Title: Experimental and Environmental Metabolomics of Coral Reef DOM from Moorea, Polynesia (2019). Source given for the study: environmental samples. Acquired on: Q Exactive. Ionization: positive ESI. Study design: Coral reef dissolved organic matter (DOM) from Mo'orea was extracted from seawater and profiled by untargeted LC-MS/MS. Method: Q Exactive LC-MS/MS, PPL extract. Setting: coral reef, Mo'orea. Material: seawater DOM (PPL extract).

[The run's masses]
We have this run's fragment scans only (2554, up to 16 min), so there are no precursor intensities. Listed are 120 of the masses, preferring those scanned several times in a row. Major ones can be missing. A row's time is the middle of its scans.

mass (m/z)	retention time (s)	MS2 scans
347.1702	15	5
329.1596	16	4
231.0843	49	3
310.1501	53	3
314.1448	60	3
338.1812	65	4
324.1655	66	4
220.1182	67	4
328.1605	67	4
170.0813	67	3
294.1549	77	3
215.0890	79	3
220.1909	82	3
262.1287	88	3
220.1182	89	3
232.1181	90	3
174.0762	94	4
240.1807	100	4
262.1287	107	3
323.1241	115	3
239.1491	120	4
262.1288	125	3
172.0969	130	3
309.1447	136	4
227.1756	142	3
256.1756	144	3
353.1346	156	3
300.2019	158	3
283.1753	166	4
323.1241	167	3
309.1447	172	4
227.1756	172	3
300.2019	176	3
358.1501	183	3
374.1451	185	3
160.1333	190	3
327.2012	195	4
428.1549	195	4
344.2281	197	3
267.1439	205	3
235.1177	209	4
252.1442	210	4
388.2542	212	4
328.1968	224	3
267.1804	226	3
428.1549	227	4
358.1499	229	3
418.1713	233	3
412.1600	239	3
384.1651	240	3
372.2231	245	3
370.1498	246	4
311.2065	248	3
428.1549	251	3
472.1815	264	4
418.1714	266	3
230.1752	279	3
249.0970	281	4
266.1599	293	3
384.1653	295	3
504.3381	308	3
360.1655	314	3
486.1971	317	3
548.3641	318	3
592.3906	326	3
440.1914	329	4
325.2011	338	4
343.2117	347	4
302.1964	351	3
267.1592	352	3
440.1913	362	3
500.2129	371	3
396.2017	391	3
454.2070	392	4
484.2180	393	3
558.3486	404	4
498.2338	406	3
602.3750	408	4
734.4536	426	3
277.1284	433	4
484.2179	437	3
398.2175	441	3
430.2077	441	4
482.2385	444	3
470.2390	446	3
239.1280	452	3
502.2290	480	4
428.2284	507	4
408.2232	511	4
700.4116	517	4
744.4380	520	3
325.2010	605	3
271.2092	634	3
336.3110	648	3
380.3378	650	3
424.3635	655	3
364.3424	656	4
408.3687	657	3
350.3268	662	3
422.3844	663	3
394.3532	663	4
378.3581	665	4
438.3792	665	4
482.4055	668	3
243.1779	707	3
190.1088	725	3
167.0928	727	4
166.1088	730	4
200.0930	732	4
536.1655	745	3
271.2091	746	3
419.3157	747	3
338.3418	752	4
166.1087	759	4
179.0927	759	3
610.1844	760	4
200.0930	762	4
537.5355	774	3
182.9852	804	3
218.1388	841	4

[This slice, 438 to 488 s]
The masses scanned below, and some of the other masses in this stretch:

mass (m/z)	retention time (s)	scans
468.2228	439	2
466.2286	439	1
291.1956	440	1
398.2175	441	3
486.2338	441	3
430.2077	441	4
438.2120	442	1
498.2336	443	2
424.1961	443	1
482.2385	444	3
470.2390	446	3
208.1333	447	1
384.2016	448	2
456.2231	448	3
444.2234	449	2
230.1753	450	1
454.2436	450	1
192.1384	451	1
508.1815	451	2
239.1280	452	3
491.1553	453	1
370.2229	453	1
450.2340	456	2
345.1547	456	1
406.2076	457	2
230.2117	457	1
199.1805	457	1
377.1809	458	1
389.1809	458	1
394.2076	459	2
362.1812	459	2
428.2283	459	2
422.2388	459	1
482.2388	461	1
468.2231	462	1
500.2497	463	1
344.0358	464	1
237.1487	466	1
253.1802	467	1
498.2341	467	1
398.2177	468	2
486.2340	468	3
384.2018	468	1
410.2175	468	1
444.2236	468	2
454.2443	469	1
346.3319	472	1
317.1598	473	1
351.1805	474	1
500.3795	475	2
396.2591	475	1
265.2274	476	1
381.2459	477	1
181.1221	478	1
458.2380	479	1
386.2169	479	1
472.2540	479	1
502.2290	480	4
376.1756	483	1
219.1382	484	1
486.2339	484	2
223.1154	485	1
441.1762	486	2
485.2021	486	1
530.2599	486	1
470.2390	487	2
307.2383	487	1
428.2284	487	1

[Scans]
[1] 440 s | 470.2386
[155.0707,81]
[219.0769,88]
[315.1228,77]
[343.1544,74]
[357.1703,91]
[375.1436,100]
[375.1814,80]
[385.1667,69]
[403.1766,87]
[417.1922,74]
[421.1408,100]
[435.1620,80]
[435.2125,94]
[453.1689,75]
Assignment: Likely formula C23H32O9 ([M+NH4]+, ion C23H36NO9+).

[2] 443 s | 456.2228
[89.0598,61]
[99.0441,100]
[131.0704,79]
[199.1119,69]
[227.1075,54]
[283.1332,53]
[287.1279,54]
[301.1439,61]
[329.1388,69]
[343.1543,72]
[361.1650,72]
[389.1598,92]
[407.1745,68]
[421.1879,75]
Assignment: Likely formula C22H30O9 ([M+NH4]+, ion C22H34NO9+). Estimated probability 0.95.
Assigned peaks: m/z 389.1598 C21H25O7+; m/z 361.1650 C20H25O6+; m/z 343.1543 C20H23O5+; m/z 329.1388 C19H21O5+; m/z 227.1075 C15H15O2+; m/z 199.1119 C14H15O+; m/z 131.0704 C6H11O3+; m/z 99.0441 C5H7O2+; m/z 89.0598 C4H9O2+

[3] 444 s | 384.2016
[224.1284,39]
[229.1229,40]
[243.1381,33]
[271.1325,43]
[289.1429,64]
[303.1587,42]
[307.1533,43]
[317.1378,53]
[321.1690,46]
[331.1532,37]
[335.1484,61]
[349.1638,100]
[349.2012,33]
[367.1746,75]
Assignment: Ion formula C19H30NO7+; adduct and structure open. Estimated probability 1.00.
Assigned peaks: m/z 367.1746 C19H27O7+ (NH3 lost); m/z 349.1638 C19H25O6+ (H2O + NH3 lost); m/z 335.1484 C18H23O6+; m/z 331.1532 C19H23O5+ (2 H2O + NH3 lost); m/z 321.1690 C18H25O5+ (CH5NO2 lost); m/z 317.1378 C18H21O5+; m/z 307.1533 C17H23O5+ (C2H7NO2 lost); m/z 303.1587 C18H23O4+; m/z 289.1429 C17H21O4+; m/z 271.1325 C17H19O3+; m/z 243.1381 C16H19O2+; m/z 224.1284 C12H18NO3+ (C7H12O4 lost)

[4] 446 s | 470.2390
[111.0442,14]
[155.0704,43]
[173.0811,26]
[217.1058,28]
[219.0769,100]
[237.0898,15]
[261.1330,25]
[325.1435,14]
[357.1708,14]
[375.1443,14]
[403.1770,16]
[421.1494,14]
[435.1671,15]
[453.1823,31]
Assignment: Ion formula C23H36NO9+; adduct and structure open. This scan alone may not settle the call.

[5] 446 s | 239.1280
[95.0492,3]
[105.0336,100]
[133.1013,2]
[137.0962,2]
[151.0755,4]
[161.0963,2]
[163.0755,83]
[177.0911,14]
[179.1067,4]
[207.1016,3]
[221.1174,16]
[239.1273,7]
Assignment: Likely formula C13H18O4 ([M+H]+, ion C13H19O4+). Estimated probability 0.95.
Assigned peaks: m/z 239.1273 precursor; m/z 221.1174 C13H17O3+ (H2O lost); m/z 177.0911 C11H13O2+ (C2H6O2 lost); m/z 163.0755 C10H11O2+ (C3H8O2 lost); m/z 151.0755 C9H11O2+ (C4H8O2 lost); m/z 105.0336 C7H5O+ (C6H14O3 lost)

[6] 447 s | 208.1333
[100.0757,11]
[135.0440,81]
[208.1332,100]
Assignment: Ion formula C12H18NO2+; adduct and structure open. Estimated probability 1.00.
Assigned peaks: m/z 208.1332 precursor; m/z 135.0440 C8H7O2+ (C4H11N lost); m/z 100.0757 C5H10NO+ (C7H8O lost)

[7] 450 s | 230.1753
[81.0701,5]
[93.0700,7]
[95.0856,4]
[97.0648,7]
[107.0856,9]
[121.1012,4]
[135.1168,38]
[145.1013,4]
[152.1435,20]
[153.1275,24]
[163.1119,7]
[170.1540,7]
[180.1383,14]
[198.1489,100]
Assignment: Likely formula C12H23NO3 ([M+H]+, ion C12H24NO3+). Estimated probability 1.00.
Assigned peaks: m/z 198.1489 C11H20NO2+ (CH4O lost); m/z 180.1383 C11H18NO+; m/z 170.1540 C10H20NO+ (C2H4O2 lost); m/z 163.1119 C11H15O+; m/z 153.1275 C10H17O+ (C2H7NO2 lost); m/z 152.1435 C10H18N+ (C2H6O3 lost); m/z 135.1168 C10H15+; m/z 107.0856 C8H11+; m/z 97.0648 C6H9O+ (C6H15NO2 lost); m/z 95.0856 C7H11+ (C5H13NO3 lost); m/z 93.0700 C7H9+; m/z 81.0701 C6H9+ (C6H15NO3 lost)

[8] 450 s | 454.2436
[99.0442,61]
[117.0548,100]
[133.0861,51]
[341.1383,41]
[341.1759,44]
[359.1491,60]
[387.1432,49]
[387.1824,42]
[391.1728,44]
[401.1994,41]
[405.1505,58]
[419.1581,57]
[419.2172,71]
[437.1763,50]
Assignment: Likely formula C23H32O8 ([M+NH4]+, ion C23H36NO8+). Estimated probability 0.91.
Assigned peaks: m/z 359.1491 C20H23O6+; m/z 341.1759 C21H25O4+; m/z 341.1383 C20H21O5+; m/z 133.0861 C6H13O3+; m/z 117.0548 C5H9O3+; m/z 99.0442 C5H7O2+

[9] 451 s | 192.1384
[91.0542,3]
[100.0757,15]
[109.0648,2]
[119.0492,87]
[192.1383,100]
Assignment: C12H17NO, seen as [M+H]+; assigned to DEET, CCN(CC)C(=O)c1cccc(C)c1. Estimated probability 0.94.
Assigned peaks: m/z 192.1383 precursor; m/z 119.0492 C8H7O+ (C4H11N lost); m/z 100.0757 C5H10NO+ (C7H8 lost)
Possible structures for C12H17NO [M+H]+ (probability): DEET, CCN(CC)C(=O)c1cccc(C)c1, p=94%; none of these, p=6%

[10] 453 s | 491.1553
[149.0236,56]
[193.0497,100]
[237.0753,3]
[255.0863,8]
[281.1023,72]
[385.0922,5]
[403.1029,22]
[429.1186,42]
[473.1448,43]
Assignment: Ion formula C24H27O11+; adduct and structure open. Estimated probability 0.99.
Assigned peaks: m/z 473.1448 C24H25O10+ (H2O lost); m/z 429.1186 C22H21O9+ (C2H6O2 lost); m/z 403.1029 C20H19O9+ (C4H8O2 lost); m/z 385.0922 C20H17O8+ (C4H10O3 lost); m/z 281.1023 C14H17O6+; m/z 255.0863 C12H15O6+; m/z 193.0497 C10H9O4+; m/z 149.0236 C8H5O3+

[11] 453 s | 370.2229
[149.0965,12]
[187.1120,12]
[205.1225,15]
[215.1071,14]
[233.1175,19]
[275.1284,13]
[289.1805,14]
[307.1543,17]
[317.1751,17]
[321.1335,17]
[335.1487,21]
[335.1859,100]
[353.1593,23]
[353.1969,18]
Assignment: Likely formula C19H28O6 ([M+NH4]+, ion C19H32NO6+). Estimated probability 0.97.
Assigned peaks: m/z 353.1969 C19H29O6+ (NH3 lost); m/z 335.1859 C19H27O5+ (H2O + NH3 lost); m/z 317.1751 C19H25O4+ (2 H2O + NH3 lost); m/z 307.1543 C17H23O5+; m/z 289.1805 C18H25O3+; m/z 275.1284 C16H19O4+; m/z 205.1225 C13H17O2+ (C6H15NO4 lost); m/z 187.1120 C13H15O+; m/z 149.0965 C10H13O+

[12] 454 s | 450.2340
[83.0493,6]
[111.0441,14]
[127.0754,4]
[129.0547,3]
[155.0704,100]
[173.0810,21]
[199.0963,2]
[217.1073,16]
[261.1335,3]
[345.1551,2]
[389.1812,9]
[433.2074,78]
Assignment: Likely 1,4,7,14,17,20-hexaoxacyclohexacosane-8,13,21,26-tetrone, O=C1CCCCC(=O)OCCOCCOC(=O)CCCCC(=O)OCCOCCO1 (C20H32O10, [M+NH4]+). Estimated probability 0.73.
Assigned peaks: m/z 433.2074 C20H33O10+ (NH3 lost); m/z 389.1812 C18H29O9+ (C2H7NO lost); m/z 217.1073 C10H17O5+; m/z 173.0810 C8H13O4+; m/z 155.0704 C8H11O3+; m/z 111.0441 C6H7O2+; m/z 83.0493 C5H7O+
Possible structures for C20H32O10 [M+NH4]+ (probability): 1,4,7,14,17,20-hexaoxacyclohexacosane-8,13,21,26-tetrone, O=C1CCCCC(=O)OCCOCCOC(=O)CCCCC(=O)OCCOCCO1, p=73%; none of these, p=27%

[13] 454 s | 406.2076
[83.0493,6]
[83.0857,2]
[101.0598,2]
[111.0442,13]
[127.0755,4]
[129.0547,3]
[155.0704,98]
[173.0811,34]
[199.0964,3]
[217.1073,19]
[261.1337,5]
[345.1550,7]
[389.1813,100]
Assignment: [M+NH4]+ of C18H28O9; best candidate, uncertain: 1,4,7,14,17-pentaoxacyclotricosane-8,13,18,23-tetrone, O=C1CCCCC(=O)OCCOC(=O)CCCCC(=O)OCCOCCO1. Estimated probability 0.64.
Assigned peaks: m/z 389.1813 C18H29O9+ (NH3 lost); m/z 345.1550 C16H25O8+ (C2H7NO lost); m/z 261.1337 C12H21O6+ (C6H11NO3 lost); m/z 217.1073 C10H17O5+ (C8H15NO4 lost); m/z 173.0811 C8H13O4+; m/z 155.0704 C8H11O3+; m/z 127.0755 C7H11O2+; m/z 111.0442 C6H7O2+; m/z 83.0493 C5H7O+
Possible structures for C18H28O9 [M+NH4]+ (probability): 1,4,7,14,17-pentaoxacyclotricosane-8,13,18,23-tetrone, O=C1CCCCC(=O)OCCOC(=O)CCCCC(=O)OCCOCCO1, p=64%; none of these, p=36%

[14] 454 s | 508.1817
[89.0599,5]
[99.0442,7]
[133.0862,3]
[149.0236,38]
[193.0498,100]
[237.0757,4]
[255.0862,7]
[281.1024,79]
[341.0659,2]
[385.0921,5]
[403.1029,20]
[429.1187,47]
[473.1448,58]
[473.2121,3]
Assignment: [M+NH4]+ of C24H26O11; a weak lead is O=C(OCCO)c1ccc(C(=O)OCCOC(=O)c2ccc(C(=O)OCCOCCO)cc2)cc1 or something close to it. Estimated probability 0.51.
Assigned peaks: m/z 473.1448 C24H25O10+ (H2O + NH3 lost); m/z 429.1187 C22H21O9+; m/z 403.1029 C20H19O9+ (C4H11NO2 lost); m/z 281.1024 C14H17O6+; m/z 255.0862 C12H15O6+; m/z 237.0757 C12H13O5+; m/z 193.0498 C10H9O4+; m/z 149.0236 C8H5O3+; m/z 99.0442 C5H7O2+; m/z 89.0599 C4H9O2+
Possible structures for C24H26O11 [M+NH4]+ (probability): O=C(OCCO)c1ccc(C(=O)OCCOC(=O)c2ccc(C(=O)OCCOCCO)cc2)cc1, p=14%; none of these, p=86%

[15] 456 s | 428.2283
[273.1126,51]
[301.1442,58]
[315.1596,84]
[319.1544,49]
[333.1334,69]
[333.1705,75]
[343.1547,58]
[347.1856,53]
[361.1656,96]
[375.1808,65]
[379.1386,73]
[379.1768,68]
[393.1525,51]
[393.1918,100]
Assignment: Likely formula C21H30O8 ([M+NH4]+, ion C21H34NO8+). Estimated probability 0.91.
Assigned peaks: m/z 393.1918 C21H29O7+ (H2O + NH3 lost); m/z 379.1768 C20H27O7+; m/z 375.1808 C21H27O6+ (2 H2O + NH3 lost); m/z 361.1656 C20H25O6+; m/z 347.1856 C20H27O5+; m/z 343.1547 C20H23O5+; m/z 333.1705 C19H25O5+; m/z 333.1334 C18H21O6+; m/z 319.1544 C18H23O5+; m/z 315.1596 C19H23O4+; m/z 301.1442 C18H21O4+

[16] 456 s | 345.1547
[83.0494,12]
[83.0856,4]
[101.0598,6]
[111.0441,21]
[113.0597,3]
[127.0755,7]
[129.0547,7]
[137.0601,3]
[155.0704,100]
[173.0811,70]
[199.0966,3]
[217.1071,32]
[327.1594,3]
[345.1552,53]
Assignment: Ion formula C16H25O8+; adduct and structure open. Estimated probability 0.99.
Assigned peaks: m/z 345.1552 precursor; m/z 217.1071 C10H17O5+ (C6H8O3 lost); m/z 173.0811 C8H13O4+ (C8H12O4 lost); m/z 155.0704 C8H11O3+ (C8H14O5 lost); m/z 129.0547 C6H9O3+; m/z 127.0755 C7H11O2+; m/z 111.0441 C6H7O2+; m/z 101.0598 C5H9O2+; m/z 83.0494 C5H7O+

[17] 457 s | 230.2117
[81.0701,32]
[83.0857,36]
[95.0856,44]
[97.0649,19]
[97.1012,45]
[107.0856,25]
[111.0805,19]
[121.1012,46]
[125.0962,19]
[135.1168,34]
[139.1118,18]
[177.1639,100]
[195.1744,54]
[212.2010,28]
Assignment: Ion formula C13H28NO2+; adduct and structure open. Estimated probability 0.99.
Assigned peaks: m/z 212.2010 C13H26NO+ (H2O lost); m/z 195.1744 C13H23O+ (H2O + NH3 lost); m/z 177.1639 C13H21+ (2 H2O + NH3 lost); m/z 135.1168 C10H15+; m/z 125.0962 C8H13O+; m/z 121.1012 C9H13+; m/z 111.0805 C7H11O+; m/z 107.0856 C8H11+; m/z 97.1012 C7H13+ (C6H15NO2 lost); m/z 97.0649 C6H9O+; m/z 95.0856 C7H11+; m/z 83.0857 C6H11+ (C7H17NO2 lost); m/z 81.0701 C6H9+

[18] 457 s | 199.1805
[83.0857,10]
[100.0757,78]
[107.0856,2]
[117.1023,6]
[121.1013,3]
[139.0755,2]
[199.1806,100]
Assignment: Likely formula C11H22N2O ([M+H]+, ion C11H23N2O+). Estimated probability 0.99.
Assigned peaks: m/z 199.1806 precursor; m/z 117.1023 C5H13N2O+ (C6H10 lost); m/z 100.0757 C5H10NO+ (C6H13N lost); m/z 83.0857 C6H11+ (C5H12N2O lost)

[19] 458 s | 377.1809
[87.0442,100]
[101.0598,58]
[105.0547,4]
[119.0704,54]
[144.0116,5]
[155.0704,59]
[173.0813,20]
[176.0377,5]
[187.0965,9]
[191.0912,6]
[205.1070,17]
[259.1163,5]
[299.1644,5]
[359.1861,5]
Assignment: Likely formula C17H28O9 ([M+H]+, ion C17H29O9+). Estimated probability 0.99.
Assigned peaks: m/z 205.1070 C9H17O5+ (C8H12O4 lost); m/z 191.0912 C8H15O5+ (C9H14O4 lost); m/z 187.0965 C9H15O4+ (C8H14O5 lost); m/z 173.0813 C8H13O4+; m/z 155.0704 C8H11O3+; m/z 119.0704 C5H11O3+; m/z 105.0547 C4H9O3+; m/z 101.0598 C5H9O2+; m/z 87.0442 C4H7O2+

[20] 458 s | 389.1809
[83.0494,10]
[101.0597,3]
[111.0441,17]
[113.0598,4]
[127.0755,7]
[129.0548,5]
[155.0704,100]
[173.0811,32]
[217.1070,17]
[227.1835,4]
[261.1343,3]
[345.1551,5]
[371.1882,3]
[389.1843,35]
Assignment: Elutes with scan 13, and the two masses fit one molecule, C18H28O9, as [M+NH4]+ there and [M+H]+ here. [M+H]+ of C18H28O9; a weak lead is 1,4,7,14,17-pentaoxacyclotricosane-8,13,18,23-tetrone, O=C1CCCCC(=O)OCCOC(=O)CCCCC(=O)OCCOCCO1 or something close to it. Estimated probability 0.51.
Assigned peaks: m/z 389.1843 precursor; m/z 345.1551 C16H25O8+ (C2H4O lost); m/z 217.1070 C10H17O5+ (C8H12O4 lost); m/z 173.0811 C8H13O4+; m/z 155.0704 C8H11O3+; m/z 129.0548 C6H9O3+; m/z 127.0755 C7H11O2+; m/z 111.0441 C6H7O2+; m/z 83.0494 C5H7O+
Possible structures (probability): 1,4,7,14,17-pentaoxacyclotricosane-8,13,18,23-tetrone, O=C1CCCCC(=O)OCCOC(=O)CCCCC(=O)OCCOCCO1 as [M+H]+, p=11%; O=C(CCCCC(=O)OCCOC(=O)CCCCC(=O)OCCO)OCCO as [M+H-H2O]+, p=5%; O=C(O)CCCCC(=O)OCCOCCOCCOC(=O)CCCCC(=O)O as [M+H-H2O]+, p=4%; none of these, p=80%

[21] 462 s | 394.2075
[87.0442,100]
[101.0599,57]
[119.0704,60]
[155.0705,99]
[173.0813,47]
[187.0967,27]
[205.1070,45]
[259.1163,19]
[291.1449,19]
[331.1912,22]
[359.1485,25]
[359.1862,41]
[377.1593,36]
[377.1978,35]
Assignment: Comes out with scan 19, and together they fit one molecule, C17H28O9, as [M+H]+ there and [M+NH4]+ here. So this ion is probably C17H32NO9+.
Assigned peaks: m/z 291.1449 C13H23O7+ (C4H9NO2 lost); m/z 205.1070 C9H17O5+ (C8H15NO4 lost); m/z 187.0967 C9H15O4+; m/z 173.0813 C8H13O4+; m/z 155.0705 C8H11O3+; m/z 119.0704 C5H11O3+; m/z 101.0599 C5H9O2+; m/z 87.0442 C4H7O2+

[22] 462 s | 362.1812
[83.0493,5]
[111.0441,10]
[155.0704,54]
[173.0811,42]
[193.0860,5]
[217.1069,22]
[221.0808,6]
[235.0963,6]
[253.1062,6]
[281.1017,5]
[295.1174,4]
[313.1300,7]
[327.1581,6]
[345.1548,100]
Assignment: Likely formula C16H24O8 ([M+NH4]+, ion C16H28NO8+). Estimated probability 0.96.
Assigned peaks: m/z 345.1548 C16H25O8+ (NH3 lost); m/z 295.1174 C15H19O6+; m/z 281.1017 C14H17O6+; m/z 235.0963 C13H15O4+; m/z 217.1069 C10H17O5+ (C6H11NO3 lost); m/z 193.0860 C11H13O3+; m/z 173.0811 C8H13O4+ (C8H15NO4 lost); m/z 155.0704 C8H11O3+; m/z 111.0441 C6H7O2+; m/z 83.0493 C5H7O+
Possible structures for C16H24O8 [M+NH4]+ (probability): 1,4,11,14-tetraoxacycloicosane-5,10,15,20-tetrone, O=C1CCCCC(=O)OCCOC(=O)CCCCC(=O)OCCO1, p=42%; 1,6,11,16-tetraoxacycloicosane-2,5,12,15-tetrone, O=C1CCC(=O)OCCCCOC(=O)CCC(=O)OCCCCO1, p=3%; none of these, p=55%

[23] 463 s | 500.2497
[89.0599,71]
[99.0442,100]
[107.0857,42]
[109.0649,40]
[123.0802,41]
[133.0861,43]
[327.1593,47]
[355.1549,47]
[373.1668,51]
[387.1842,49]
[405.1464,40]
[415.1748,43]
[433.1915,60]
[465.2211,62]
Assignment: Ion formula C24H38NO10+; adduct and structure open. Estimated probability 0.98.
Assigned peaks: m/z 415.1748 C23H27O7+; m/z 355.1549 C21H23O5+; m/z 133.0861 C6H13O3+; m/z 123.0802 C8H11O+; m/z 109.0649 C7H9O+; m/z 107.0857 C8H11+; m/z 99.0442 C5H7O2+; m/z 89.0599 C4H9O2+

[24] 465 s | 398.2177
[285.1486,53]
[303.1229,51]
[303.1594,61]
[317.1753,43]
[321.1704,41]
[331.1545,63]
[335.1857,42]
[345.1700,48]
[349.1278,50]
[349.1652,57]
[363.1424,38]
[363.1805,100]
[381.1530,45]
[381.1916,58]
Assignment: Likely formula C20H28O7 ([M+NH4]+, ion C20H32NO7+). Estimated probability 0.99.
Assigned peaks: m/z 381.1916 C20H29O7+ (NH3 lost); m/z 363.1805 C20H27O6+ (H2O + NH3 lost); m/z 349.1652 C19H25O6+; m/z 345.1700 C20H25O5+ (2 H2O + NH3 lost); m/z 335.1857 C19H27O5+ (CH5NO2 lost); m/z 331.1545 C19H23O5+; m/z 321.1704 C18H25O5+ (C2H7NO2 lost); m/z 317.1753 C19H25O4+; m/z 303.1594 C18H23O4+; m/z 303.1229 C17H19O5+; m/z 285.1486 C18H21O3+

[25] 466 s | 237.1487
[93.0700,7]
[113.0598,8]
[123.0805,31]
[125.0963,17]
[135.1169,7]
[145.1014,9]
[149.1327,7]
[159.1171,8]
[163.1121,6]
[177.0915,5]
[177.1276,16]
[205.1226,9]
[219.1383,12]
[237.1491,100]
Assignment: Likely formula C14H20O3 ([M+H]+, ion C14H21O3+). Estimated probability 0.98.
Assigned peaks: m/z 237.1491 precursor; m/z 219.1383 C14H19O2+ (H2O lost); m/z 205.1226 C13H17O2+ (CH4O lost); m/z 177.1276 C12H17O+ (C2H4O2 lost); m/z 177.0915 C11H13O2+ (C3H8O lost); m/z 163.1121 C11H15O+ (C3H6O2 lost); m/z 159.1171 C12H15+ (C2H6O3 lost); m/z 149.1327 C11H17+ (C3H4O3 lost); m/z 145.1014 C11H13+ (C3H8O3 lost); m/z 135.1169 C10H15+ (C4H6O3 lost); m/z 125.0963 C8H13O+ (C6H8O2 lost); m/z 123.0805 C8H11O+ (C6H10O2 lost); m/z 113.0598 C6H9O2+ (C8H12O lost); m/z 93.0700 C7H9+ (C7H12O3 lost)

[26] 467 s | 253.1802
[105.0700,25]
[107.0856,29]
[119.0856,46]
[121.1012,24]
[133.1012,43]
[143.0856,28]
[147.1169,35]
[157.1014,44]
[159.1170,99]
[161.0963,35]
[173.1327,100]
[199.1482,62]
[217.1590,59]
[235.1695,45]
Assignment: Ion formula C15H25O3+; adduct and structure open. May be an in-source fragment. Estimated probability 1.00.
Assigned peaks: m/z 235.1695 C15H23O2+ (H2O lost); m/z 217.1590 C15H21O+ (2 H2O lost); m/z 199.1482 C15H19+ (3 H2O lost); m/z 173.1327 C13H17+; m/z 159.1170 C12H15+; m/z 157.1014 C12H13+; m/z 147.1169 C11H15+ (C4H10O3 lost); m/z 133.1012 C10H13+ (C5H12O3 lost); m/z 121.1012 C9H13+ (C6H12O3 lost); m/z 119.0856 C9H11+ (C6H14O3 lost); m/z 107.0856 C8H11+ (C7H14O3 lost); m/z 105.0700 C8H9+ (C7H16O3 lost)

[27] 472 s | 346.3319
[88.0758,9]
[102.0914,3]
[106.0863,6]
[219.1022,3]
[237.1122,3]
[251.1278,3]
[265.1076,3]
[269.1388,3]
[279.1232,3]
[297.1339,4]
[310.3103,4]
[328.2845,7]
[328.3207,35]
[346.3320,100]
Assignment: Ion formula C20H44NO3+; adduct and structure open. Estimated probability 0.95.
Assigned peaks: m/z 346.3320 precursor; m/z 328.3207 C20H42NO2+ (H2O lost); m/z 310.3103 C20H40NO+ (2 H2O lost); m/z 106.0863 C4H12NO2+; m/z 102.0914 C5H12NO+; m/z 88.0758 C4H10NO+

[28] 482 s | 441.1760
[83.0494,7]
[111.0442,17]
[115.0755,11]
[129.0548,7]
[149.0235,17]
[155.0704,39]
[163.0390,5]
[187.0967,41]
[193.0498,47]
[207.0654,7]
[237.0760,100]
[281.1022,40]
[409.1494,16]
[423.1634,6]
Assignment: Likely formula C21H28O10 ([M+H]+, ion C21H29O10+). Estimated probability 0.86.
Assigned peaks: m/z 409.1494 C20H25O9+ (CH4O lost); m/z 281.1022 C14H17O6+ (C7H12O4 lost); m/z 237.0760 C12H13O5+; m/z 207.0654 C11H11O4+; m/z 193.0498 C10H9O4+; m/z 187.0967 C9H15O4+; m/z 163.0390 C9H7O3+; m/z 155.0704 C8H11O3+; m/z 149.0235 C8H5O3+; m/z 129.0548 C6H9O3+; m/z 115.0755 C6H11O2+; m/z 111.0442 C6H7O2+; m/z 83.0494 C5H7O+

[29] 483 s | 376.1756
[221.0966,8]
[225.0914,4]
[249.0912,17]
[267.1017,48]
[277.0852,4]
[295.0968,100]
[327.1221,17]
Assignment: Ion formula C20H26NO6+; adduct and structure open. Estimated probability 0.98.
Assigned peaks: m/z 327.1221 C19H19O5+; m/z 295.0968 C18H15O4+; m/z 277.0852 C18H13O3+; m/z 267.1017 C17H15O3+; m/z 249.0912 C17H13O2+; m/z 225.0914 C15H13O2+ (C5H13NO4 lost)

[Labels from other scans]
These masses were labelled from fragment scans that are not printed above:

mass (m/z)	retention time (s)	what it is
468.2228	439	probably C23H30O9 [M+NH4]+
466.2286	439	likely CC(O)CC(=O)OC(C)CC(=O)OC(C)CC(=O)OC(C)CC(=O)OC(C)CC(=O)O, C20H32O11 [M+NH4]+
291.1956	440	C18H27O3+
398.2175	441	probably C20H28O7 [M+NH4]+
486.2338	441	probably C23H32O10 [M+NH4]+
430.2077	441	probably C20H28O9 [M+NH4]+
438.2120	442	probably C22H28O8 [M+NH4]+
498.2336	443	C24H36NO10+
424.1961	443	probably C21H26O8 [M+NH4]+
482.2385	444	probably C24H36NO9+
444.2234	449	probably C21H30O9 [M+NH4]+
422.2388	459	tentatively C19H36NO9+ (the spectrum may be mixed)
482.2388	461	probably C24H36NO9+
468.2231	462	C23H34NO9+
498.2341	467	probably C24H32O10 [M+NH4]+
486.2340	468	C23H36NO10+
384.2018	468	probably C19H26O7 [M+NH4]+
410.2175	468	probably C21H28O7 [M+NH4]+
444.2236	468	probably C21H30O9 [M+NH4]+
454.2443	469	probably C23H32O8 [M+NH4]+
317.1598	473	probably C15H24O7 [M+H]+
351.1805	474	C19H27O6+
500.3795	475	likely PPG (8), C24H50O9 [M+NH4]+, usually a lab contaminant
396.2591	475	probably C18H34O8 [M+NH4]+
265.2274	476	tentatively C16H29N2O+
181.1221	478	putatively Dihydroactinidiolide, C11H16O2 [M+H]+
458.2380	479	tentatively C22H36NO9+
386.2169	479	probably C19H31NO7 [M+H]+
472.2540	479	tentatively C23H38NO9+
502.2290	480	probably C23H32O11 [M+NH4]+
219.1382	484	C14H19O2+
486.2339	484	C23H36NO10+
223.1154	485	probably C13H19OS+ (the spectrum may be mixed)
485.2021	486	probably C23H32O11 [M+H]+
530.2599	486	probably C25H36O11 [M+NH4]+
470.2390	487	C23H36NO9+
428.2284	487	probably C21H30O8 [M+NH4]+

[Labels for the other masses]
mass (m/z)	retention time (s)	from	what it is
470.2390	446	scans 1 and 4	probably C23H32O9 [M+NH4]+
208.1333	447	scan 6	C12H18NO2+
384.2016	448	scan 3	C19H30NO7+
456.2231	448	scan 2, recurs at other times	probably C22H30O9 [M+NH4]+ (perhaps background, or a peak's tail)
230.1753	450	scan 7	probably C12H23NO3 [M+H]+
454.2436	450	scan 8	probably C23H32O8 [M+NH4]+
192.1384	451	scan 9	DEET, C12H17NO [M+H]+
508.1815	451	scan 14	tentatively O=C(OCCO)c1ccc(C(=O)OCCOC(=O)c2ccc(C(=O)OCCOCCO)cc2)cc1 or an isomer, C24H26O11 [M+NH4]+, usually a lab contaminant
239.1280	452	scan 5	probably C13H18O4 [M+H]+
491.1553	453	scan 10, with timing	probably [M+H]+ of the molecule that gives 508.1815 (C24H26O11), usually a lab contaminant
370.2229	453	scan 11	probably C19H28O6 [M+NH4]+
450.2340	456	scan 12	likely 1,4,7,14,17,20-hexaoxacyclohexacosane-8,13,21,26-tetrone, C20H32O10 [M+NH4]+, usually a lab contaminant
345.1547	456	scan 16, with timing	probably [M+H]+ of the molecule that gives 362.1812 (C16H24O8)
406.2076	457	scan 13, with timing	probably [M+NH4]+ of the molecule that gives 389.1809 (C18H28O9), usually a lab contaminant
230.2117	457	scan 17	C13H28NO2+
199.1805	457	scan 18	probably C11H22N2O [M+H]+
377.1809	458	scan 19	probably C17H28O9 [M+H]+
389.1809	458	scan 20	tentatively 1,4,7,14,17-pentaoxacyclotricosane-8,13,18,23-tetrone or an isomer, C18H28O9 [M+H]+, usually a lab contaminant
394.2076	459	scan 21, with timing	probably [M+NH4]+ of the molecule that gives 377.1809 (C17H28O9)
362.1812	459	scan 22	probably C16H24O8 [M+NH4]+
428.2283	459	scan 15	probably C21H30O8 [M+NH4]+
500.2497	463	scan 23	C24H38NO10+
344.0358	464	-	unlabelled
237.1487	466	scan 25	probably C14H20O3 [M+H]+
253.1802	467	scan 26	C15H25O3+
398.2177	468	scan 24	probably C20H28O7 [M+NH4]+
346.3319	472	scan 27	C20H44NO3+
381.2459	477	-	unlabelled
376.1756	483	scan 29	C20H26NO6+
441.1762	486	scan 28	probably C21H28O10 [M+H]+
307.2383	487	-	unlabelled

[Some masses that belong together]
- At 451 s, 2 masses probably come from one molecule, tentatively O=C(OCCO)c1ccc(C(=O)OCCOC(=O)c2ccc(C(=O)OCCOCCO)cc2)cc1 or an isomer (C24H26O11), usually a lab contaminant: 508.1815 [M+NH4]+ and 491.1553 [M+H]+.
- At 458 s, 2 masses probably come from one molecule, C17H28O9: 377.1809 [M+H]+ and 394.2076 [M+NH4]+.
- At 458 s, 2 masses probably come from one molecule, tentatively 1,4,7,14,17-pentaoxacyclotricosane-8,13,18,23-tetrone or an isomer (C18H28O9), usually a lab contaminant: 389.1809 [M+H]+ and 406.2076 [M+NH4]+.
- At 459 s, 2 masses probably come from one molecule, C16H24O8: 362.1812 [M+NH4]+ and 345.1547 [M+H]+.